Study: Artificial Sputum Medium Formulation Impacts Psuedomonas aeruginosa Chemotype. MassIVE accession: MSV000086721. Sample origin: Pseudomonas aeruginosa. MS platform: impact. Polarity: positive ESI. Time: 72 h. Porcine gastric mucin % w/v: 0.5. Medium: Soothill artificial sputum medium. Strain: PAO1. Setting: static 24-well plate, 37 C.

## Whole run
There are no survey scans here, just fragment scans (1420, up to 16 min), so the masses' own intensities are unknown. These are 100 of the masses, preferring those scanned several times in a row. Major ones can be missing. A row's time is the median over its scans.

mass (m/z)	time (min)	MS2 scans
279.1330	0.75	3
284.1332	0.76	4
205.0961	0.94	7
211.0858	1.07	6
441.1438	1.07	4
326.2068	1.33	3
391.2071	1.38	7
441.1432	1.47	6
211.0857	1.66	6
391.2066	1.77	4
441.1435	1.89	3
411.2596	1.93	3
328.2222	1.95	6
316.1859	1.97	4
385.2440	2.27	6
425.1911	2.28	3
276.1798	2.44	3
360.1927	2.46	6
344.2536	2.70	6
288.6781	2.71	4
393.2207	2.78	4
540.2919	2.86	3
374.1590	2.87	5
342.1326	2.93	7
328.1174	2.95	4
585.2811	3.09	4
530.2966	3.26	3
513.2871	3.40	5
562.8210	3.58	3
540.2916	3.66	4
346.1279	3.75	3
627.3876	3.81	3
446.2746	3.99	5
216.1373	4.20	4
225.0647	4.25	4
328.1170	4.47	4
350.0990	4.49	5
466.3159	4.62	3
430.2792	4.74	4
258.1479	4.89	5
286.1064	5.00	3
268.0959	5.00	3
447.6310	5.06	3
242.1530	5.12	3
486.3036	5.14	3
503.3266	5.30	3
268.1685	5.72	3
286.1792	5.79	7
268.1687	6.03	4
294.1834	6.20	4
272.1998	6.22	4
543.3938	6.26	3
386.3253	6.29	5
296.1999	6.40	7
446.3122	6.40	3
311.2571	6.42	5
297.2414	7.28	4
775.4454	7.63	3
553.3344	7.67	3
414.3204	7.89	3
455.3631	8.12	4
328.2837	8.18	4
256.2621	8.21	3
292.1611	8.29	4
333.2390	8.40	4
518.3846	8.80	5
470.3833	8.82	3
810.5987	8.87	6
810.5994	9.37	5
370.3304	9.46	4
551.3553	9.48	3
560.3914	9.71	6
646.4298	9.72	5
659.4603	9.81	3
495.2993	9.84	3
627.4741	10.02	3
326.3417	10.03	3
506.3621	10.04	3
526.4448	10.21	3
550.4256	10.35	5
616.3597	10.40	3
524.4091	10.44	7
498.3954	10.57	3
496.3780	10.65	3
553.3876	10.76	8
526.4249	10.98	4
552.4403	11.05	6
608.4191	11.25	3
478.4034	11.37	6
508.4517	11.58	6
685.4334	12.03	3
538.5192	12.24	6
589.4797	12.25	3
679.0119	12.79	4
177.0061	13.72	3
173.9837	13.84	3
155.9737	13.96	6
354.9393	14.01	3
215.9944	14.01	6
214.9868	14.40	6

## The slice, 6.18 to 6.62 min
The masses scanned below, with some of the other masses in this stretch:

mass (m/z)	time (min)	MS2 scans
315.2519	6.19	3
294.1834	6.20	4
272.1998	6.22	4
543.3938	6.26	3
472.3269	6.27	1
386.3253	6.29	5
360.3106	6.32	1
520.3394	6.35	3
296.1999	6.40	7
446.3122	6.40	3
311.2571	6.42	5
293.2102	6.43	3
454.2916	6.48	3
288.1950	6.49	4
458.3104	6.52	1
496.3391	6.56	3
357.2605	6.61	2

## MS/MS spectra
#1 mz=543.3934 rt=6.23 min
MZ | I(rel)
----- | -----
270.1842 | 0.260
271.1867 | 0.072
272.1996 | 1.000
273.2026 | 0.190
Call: Best ion formula, uncertain: C36H51N2O2+. Confidence 0.76.
Annotated peaks:
- 272.1996 C18H26NO+
- 270.1842 C18H24NO+

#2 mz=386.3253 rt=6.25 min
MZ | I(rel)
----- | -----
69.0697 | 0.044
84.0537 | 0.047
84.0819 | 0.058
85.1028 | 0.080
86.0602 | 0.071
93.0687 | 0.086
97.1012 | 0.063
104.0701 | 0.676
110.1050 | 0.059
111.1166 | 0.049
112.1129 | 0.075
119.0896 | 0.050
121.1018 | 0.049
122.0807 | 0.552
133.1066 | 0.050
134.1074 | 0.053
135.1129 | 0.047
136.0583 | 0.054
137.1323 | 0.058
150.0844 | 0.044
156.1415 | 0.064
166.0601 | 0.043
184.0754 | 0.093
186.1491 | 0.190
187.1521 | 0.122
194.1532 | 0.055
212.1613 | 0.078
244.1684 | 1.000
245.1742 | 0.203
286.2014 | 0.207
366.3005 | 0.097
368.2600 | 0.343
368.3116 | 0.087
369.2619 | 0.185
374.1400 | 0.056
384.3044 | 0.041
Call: Best ion formula, uncertain: C22H44NO4+. This scan alone may not settle the call.

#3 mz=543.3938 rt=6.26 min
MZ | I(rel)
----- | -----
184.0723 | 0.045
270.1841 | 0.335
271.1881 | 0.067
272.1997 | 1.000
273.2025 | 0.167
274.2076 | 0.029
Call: Best ion formula, uncertain: C36H51N2O2+. Confidence 0.76.
Annotated peaks:
- 272.1997 C18H26NO+
- 270.1841 C18H24NO+

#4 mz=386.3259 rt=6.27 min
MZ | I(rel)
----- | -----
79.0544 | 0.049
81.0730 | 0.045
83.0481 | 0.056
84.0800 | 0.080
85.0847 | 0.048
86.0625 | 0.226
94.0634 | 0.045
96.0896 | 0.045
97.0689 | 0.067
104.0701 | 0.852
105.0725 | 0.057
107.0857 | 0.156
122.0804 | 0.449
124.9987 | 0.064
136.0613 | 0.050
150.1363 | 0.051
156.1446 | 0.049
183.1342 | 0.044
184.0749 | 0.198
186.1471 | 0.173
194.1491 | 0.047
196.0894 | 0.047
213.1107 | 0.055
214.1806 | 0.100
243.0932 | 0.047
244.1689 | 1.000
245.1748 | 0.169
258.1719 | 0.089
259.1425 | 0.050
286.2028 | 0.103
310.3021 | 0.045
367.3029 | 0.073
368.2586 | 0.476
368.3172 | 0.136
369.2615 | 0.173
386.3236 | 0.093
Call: Composition C22H44NO4+; not identified further. This scan alone may not settle the call.

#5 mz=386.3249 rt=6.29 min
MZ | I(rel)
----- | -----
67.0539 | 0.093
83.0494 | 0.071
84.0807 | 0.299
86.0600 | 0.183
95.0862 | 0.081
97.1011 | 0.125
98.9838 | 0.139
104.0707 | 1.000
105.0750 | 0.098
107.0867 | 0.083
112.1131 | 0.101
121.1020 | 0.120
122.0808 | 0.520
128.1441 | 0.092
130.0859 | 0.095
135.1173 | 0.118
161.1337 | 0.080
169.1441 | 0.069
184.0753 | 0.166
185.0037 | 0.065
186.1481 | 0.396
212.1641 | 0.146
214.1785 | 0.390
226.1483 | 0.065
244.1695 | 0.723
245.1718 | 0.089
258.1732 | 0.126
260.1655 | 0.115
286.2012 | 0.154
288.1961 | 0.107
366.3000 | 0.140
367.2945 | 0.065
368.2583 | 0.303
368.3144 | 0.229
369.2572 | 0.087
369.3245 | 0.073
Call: Best ion formula, uncertain: C22H44NO4+. Confidence 0.77.
Annotated peaks:
- 368.3144 C22H42NO3+
- 286.2012 C15H28NO4+
- 214.1785 C12H24NO2+
- 212.1641 C12H22NO2+
- 186.1481 C10H20NO2+
- 135.1173 C10H15+
- 130.0859 C6H12NO2+
- 128.1441 C8H18N+
- 122.0808 C4H12NO3+
- 121.1020 C9H13+
- 104.0707 C4H10NO2+
- 97.1011 C7H13+
- 95.0862 C7H11+
- 86.0600 C4H8NO+
- 84.0807 C5H10N+
- 83.0494 C5H7O+
- 67.0539 C5H7+

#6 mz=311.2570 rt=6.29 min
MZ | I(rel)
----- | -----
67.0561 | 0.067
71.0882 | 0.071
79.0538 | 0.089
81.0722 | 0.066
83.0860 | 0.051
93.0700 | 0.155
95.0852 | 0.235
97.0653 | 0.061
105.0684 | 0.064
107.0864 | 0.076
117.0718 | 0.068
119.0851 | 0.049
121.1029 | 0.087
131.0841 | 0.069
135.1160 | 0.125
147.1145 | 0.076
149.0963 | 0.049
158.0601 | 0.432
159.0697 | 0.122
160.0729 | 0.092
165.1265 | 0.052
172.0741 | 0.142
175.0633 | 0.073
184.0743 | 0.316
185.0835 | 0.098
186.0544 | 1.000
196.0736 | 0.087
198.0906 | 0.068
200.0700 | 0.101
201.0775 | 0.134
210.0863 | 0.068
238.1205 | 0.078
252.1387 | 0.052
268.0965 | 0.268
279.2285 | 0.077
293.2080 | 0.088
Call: Low-mass fragments fit 135.1160 C10H15+, 107.0864 C8H11+, 97.0653 C6H9O+, 95.0852 C7H11+, 93.0700 C7H9+, 83.0860 C6H11+, 79.0538 C6H7+.

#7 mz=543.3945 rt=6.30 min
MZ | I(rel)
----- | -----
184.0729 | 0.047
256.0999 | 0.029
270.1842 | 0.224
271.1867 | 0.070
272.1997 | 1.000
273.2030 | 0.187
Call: Best ion formula, uncertain: C36H51N2O2+. Confidence 0.82.
Annotated peaks:
- 272.1997 C18H26NO+
- 270.1842 C18H24NO+

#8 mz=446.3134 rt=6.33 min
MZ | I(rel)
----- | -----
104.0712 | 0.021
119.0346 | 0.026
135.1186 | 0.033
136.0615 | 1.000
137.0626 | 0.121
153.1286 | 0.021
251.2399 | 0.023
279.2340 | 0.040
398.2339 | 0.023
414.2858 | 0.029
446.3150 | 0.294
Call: Best ion formula, uncertain: C24H40N5O3+. Confidence 0.52.
Chance of each structure for C24H39N5O3 [M+H]+:
- COC(=O)CCCCCCCCCCCCCCCCC(=O)Nc1ncnc2nc[nH]c12 (in silico), p=0.11
- something else, p=0.89
Annotated peaks:
- 446.3150 C24H40N5O3+ precursor
- 136.0615 C5H6N5+

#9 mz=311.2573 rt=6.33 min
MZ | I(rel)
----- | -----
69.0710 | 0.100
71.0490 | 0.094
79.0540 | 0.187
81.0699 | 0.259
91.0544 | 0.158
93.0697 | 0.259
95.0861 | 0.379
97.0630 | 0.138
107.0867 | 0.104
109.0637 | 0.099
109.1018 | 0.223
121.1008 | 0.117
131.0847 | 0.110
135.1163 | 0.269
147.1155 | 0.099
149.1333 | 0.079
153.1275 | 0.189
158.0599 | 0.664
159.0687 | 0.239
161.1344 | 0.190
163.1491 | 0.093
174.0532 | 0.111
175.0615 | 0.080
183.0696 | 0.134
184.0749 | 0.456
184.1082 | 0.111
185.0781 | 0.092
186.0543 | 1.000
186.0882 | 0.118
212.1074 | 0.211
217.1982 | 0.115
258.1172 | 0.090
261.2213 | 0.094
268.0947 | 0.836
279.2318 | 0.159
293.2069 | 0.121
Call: Precursor loses CH4O to 279.2318. Low-mass fragments fit 153.1275 C10H17O+, 135.1163 C10H15+, 121.1008 C9H13+, 109.1018 C8H13+, 95.0861 C7H11+, 93.0697 C7H9+, 91.0544 C7H7+, 81.0699 C6H9+, 79.0540 C6H7+.

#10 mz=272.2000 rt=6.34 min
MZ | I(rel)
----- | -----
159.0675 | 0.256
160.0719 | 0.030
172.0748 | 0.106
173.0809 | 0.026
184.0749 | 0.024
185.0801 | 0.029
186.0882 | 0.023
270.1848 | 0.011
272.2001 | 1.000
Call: [M+H]+ of C18H25NO; probably 2-Nonylquinolin-4(1h)-One, CCCCCCCCCc1cc(=O)c2ccccc2[nH]1 or a near isomer. Confidence 0.83. Likely class: Quinolines and derivatives.
Chance of each structure for C18H25NO [M+H]+:
- 2-Nonylquinolin-4(1h)-One, CCCCCCCCCc1cc(=O)c2ccccc2[nH]1, p=0.33
- 3-methyl-2-octyl-1H-quinolin-4-one, CCCCCCCCc1[nH]c2ccccc2c(=O)c1C, p=0.04
- something else, p=0.63
Annotated peaks:
- 272.2001 C18H26NO+ precursor
- 172.0748 C11H10NO+
- 159.0675 C10H9NO+•

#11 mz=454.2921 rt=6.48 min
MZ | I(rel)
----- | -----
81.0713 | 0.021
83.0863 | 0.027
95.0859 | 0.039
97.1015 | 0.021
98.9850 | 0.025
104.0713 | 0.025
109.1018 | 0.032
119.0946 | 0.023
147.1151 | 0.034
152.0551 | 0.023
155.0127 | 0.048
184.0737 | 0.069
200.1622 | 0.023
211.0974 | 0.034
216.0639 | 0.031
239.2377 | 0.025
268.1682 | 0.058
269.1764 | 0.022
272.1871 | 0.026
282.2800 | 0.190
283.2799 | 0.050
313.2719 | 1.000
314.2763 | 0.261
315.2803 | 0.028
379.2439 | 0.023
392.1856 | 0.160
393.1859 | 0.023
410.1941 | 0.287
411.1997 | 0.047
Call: Composition C21H45NO7P+; not identified further. Confidence 1.00. Likely class: Glycerophospholipids.
Annotated peaks:
- 313.2719 C19H37O3+
- 282.2800 C18H36NO+
- 268.1682 C11H27NO4P+

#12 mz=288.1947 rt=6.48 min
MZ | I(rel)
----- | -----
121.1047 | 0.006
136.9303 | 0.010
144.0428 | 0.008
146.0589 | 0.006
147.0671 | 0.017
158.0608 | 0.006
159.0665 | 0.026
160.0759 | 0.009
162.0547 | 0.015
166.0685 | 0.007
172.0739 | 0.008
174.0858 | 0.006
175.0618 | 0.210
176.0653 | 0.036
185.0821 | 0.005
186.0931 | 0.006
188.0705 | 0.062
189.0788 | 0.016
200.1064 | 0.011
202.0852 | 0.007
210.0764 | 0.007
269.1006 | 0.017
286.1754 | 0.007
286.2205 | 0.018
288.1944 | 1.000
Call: Composition C18H26NO2+; not identified further. Confidence 1.00. Likely class: Quinolines and derivatives.
Annotated peaks:
- 288.1944 C18H26NO2+ precursor
- 200.1064 C13H14NO+
- 188.0705 C11H10NO2+
- 175.0618 C10H9NO2+•
- 172.0739 C11H10NO+
- 162.0547 C9H8NO2+
- 160.0759 C10H10NO+
- 159.0665 C10H9NO+•

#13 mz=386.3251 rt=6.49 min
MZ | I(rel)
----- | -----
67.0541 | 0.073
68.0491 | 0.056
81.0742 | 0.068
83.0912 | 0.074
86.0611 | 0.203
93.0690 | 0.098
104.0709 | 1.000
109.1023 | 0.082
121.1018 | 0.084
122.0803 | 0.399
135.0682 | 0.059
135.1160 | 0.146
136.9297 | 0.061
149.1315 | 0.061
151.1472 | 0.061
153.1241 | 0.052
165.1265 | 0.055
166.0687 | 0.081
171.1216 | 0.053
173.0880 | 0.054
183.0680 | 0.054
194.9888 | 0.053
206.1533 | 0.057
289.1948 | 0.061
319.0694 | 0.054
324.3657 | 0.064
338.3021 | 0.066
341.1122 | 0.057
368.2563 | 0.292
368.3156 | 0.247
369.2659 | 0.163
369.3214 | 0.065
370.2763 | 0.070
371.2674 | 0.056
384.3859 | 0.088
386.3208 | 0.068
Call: Composition C22H44NO4+; not identified further. Confidence 0.97.
Annotated peaks:
- 386.3208 C22H44NO4+ precursor
- 368.3156 C22H42NO3+
- 338.3021 C21H40NO2+
- 206.1533 C13H20NO+
- 165.1265 C11H17O+
- 151.1472 C11H19+
- 149.1315 C11H17+
- 135.1160 C10H15+
- 122.0803 C4H12NO3+
- 121.1018 C9H13+
- 104.0709 C4H10NO2+
- 93.0690 C7H9+
- 68.0491 C4H6N+
- 67.0541 C5H7+

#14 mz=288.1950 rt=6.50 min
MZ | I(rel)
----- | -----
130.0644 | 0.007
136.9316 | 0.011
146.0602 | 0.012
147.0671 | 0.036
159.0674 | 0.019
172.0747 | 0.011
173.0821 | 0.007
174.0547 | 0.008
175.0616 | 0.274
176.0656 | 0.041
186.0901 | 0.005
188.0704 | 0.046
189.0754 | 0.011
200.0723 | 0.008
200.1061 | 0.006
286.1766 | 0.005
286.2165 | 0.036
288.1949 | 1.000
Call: Composition C18H26NO2+; not identified further. Confidence 1.00. Likely class: Quinolines and derivatives.
Annotated peaks:
- 288.1949 C18H26NO2+ precursor
- 188.0704 C11H10NO2+
- 175.0616 C10H9NO2+•
- 172.0747 C11H10NO+
- 147.0671 C9H9NO+•
- 146.0602 C9H8NO+

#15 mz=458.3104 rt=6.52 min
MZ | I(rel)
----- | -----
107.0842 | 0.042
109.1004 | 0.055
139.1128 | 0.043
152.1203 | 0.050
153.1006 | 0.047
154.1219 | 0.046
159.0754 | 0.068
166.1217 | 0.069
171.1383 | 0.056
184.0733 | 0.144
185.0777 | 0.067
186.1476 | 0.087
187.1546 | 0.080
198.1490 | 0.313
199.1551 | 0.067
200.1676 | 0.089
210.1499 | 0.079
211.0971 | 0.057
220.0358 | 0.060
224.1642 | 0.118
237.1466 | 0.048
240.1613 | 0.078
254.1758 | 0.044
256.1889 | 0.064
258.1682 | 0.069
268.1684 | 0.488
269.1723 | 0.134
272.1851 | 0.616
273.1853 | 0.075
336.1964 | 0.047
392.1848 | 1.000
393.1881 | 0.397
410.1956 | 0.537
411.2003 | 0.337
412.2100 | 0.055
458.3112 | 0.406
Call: Low-mass fragments fit 171.1383 C10H19O2+, 159.0754 C6H11N2O3+, 109.1004 C8H13+.

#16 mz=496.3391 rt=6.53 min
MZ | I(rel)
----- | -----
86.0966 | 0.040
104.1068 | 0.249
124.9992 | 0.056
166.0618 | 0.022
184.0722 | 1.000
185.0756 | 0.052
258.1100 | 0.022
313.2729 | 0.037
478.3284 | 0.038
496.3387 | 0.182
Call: Level 3: LPC 16:0 | C24H50NO7P | [M+H]+. Branching and the place of the chain on the backbone are not determined.
Annotated peaks:
- 496.3387 C24H51NO7P+ precursor
- 184.0722 C5H15NO4P+
- 124.9992 C2H6O4P+
- 104.1068 C5H14NO+
- 86.0966 C5H12N+

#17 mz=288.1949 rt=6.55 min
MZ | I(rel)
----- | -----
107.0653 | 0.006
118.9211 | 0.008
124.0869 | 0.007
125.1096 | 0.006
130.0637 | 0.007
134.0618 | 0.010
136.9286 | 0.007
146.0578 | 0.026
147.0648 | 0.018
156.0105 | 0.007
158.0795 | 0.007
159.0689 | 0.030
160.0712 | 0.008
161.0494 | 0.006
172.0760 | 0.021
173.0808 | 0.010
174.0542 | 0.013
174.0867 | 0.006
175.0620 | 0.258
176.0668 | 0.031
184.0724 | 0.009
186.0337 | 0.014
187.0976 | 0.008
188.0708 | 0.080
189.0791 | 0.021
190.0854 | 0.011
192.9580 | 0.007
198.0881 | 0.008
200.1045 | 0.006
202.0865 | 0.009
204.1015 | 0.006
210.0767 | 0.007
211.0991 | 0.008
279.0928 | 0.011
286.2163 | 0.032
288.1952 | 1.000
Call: Composition C18H26NO2+; not identified further. Confidence 1.00. Likely class: Quinolines and derivatives.
Annotated peaks:
- 288.1952 C18H26NO2+ precursor
- 190.0854 C11H12NO2+
- 188.0708 C11H10NO2+
- 175.0620 C10H9NO2+•
- 174.0542 C10H8NO2+
- 172.0760 C11H10NO+

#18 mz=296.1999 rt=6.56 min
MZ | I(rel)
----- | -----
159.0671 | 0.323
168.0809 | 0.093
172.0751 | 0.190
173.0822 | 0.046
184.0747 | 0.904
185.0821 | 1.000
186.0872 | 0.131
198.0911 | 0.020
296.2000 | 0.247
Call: Level 4: C20H26NO+.
Annotated peaks:
- 296.2000 C20H26NO+ precursor
- 185.0821 C12H11NO+•
- 184.0747 C12H10NO+
- 172.0751 C11H10NO+
- 168.0809 C12H10N+
- 159.0671 C10H9NO+•

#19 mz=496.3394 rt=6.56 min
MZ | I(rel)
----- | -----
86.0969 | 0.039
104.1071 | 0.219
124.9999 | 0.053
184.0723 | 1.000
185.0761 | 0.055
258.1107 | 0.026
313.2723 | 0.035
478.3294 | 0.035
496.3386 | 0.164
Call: [M+H]+ of LPC 16:0, C24H50NO7P (rule-based lipid annotation). The spectrum gives chain length, not branching or attachment site.
Annotated peaks:
- 496.3386 C24H51NO7P+ precursor
- 184.0723 C5H15NO4P+
- 124.9999 C2H6O4P+
- 104.1071 C5H14NO+

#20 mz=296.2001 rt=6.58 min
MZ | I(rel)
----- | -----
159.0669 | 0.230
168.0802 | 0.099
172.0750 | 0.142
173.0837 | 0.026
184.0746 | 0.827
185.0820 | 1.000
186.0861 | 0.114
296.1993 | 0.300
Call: Precursor ion composition C20H26NO+; no structure assigned.
Annotated peaks:
- 296.1993 C20H26NO+ precursor
- 185.0820 C12H11NO+•
- 172.0750 C11H10NO+
- 168.0802 C12H10N+
- 159.0669 C10H9NO+•

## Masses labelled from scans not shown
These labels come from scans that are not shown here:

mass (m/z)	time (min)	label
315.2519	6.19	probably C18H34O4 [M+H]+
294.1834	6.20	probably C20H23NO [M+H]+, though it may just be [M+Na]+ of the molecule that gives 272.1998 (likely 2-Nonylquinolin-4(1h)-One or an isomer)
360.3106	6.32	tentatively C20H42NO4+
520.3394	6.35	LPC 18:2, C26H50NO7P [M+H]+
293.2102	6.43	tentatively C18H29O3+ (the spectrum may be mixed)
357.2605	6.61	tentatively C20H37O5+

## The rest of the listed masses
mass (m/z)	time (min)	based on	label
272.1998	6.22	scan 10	likely 2-Nonylquinolin-4(1h)-One or an isomer, C18H25NO [M+H]+
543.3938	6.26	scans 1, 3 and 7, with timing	probably [2M+H]+ of the molecule that gives 272.1998 (likely 2-Nonylquinolin-4(1h)-One or an isomer)
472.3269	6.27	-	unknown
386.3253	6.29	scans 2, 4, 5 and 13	tentatively C22H44NO4+
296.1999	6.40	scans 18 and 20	C20H26NO+
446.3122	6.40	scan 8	tentatively C24H40N5O3+
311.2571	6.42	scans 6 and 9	unknown
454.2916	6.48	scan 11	C21H45NO7P+
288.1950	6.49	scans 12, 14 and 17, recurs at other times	C18H26NO2+ (perhaps background, or a peak's tail)
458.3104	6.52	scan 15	unknown
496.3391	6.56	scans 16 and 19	LPC 16:0, C24H50NO7P [M+H]+

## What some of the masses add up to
- At 6.22 min, 2 masses probably come from one molecule, likely 2-Nonylquinolin-4(1h)-One or an isomer (C18H25NO): 272.1998 [M+H]+ and 543.3938 [2M+H]+.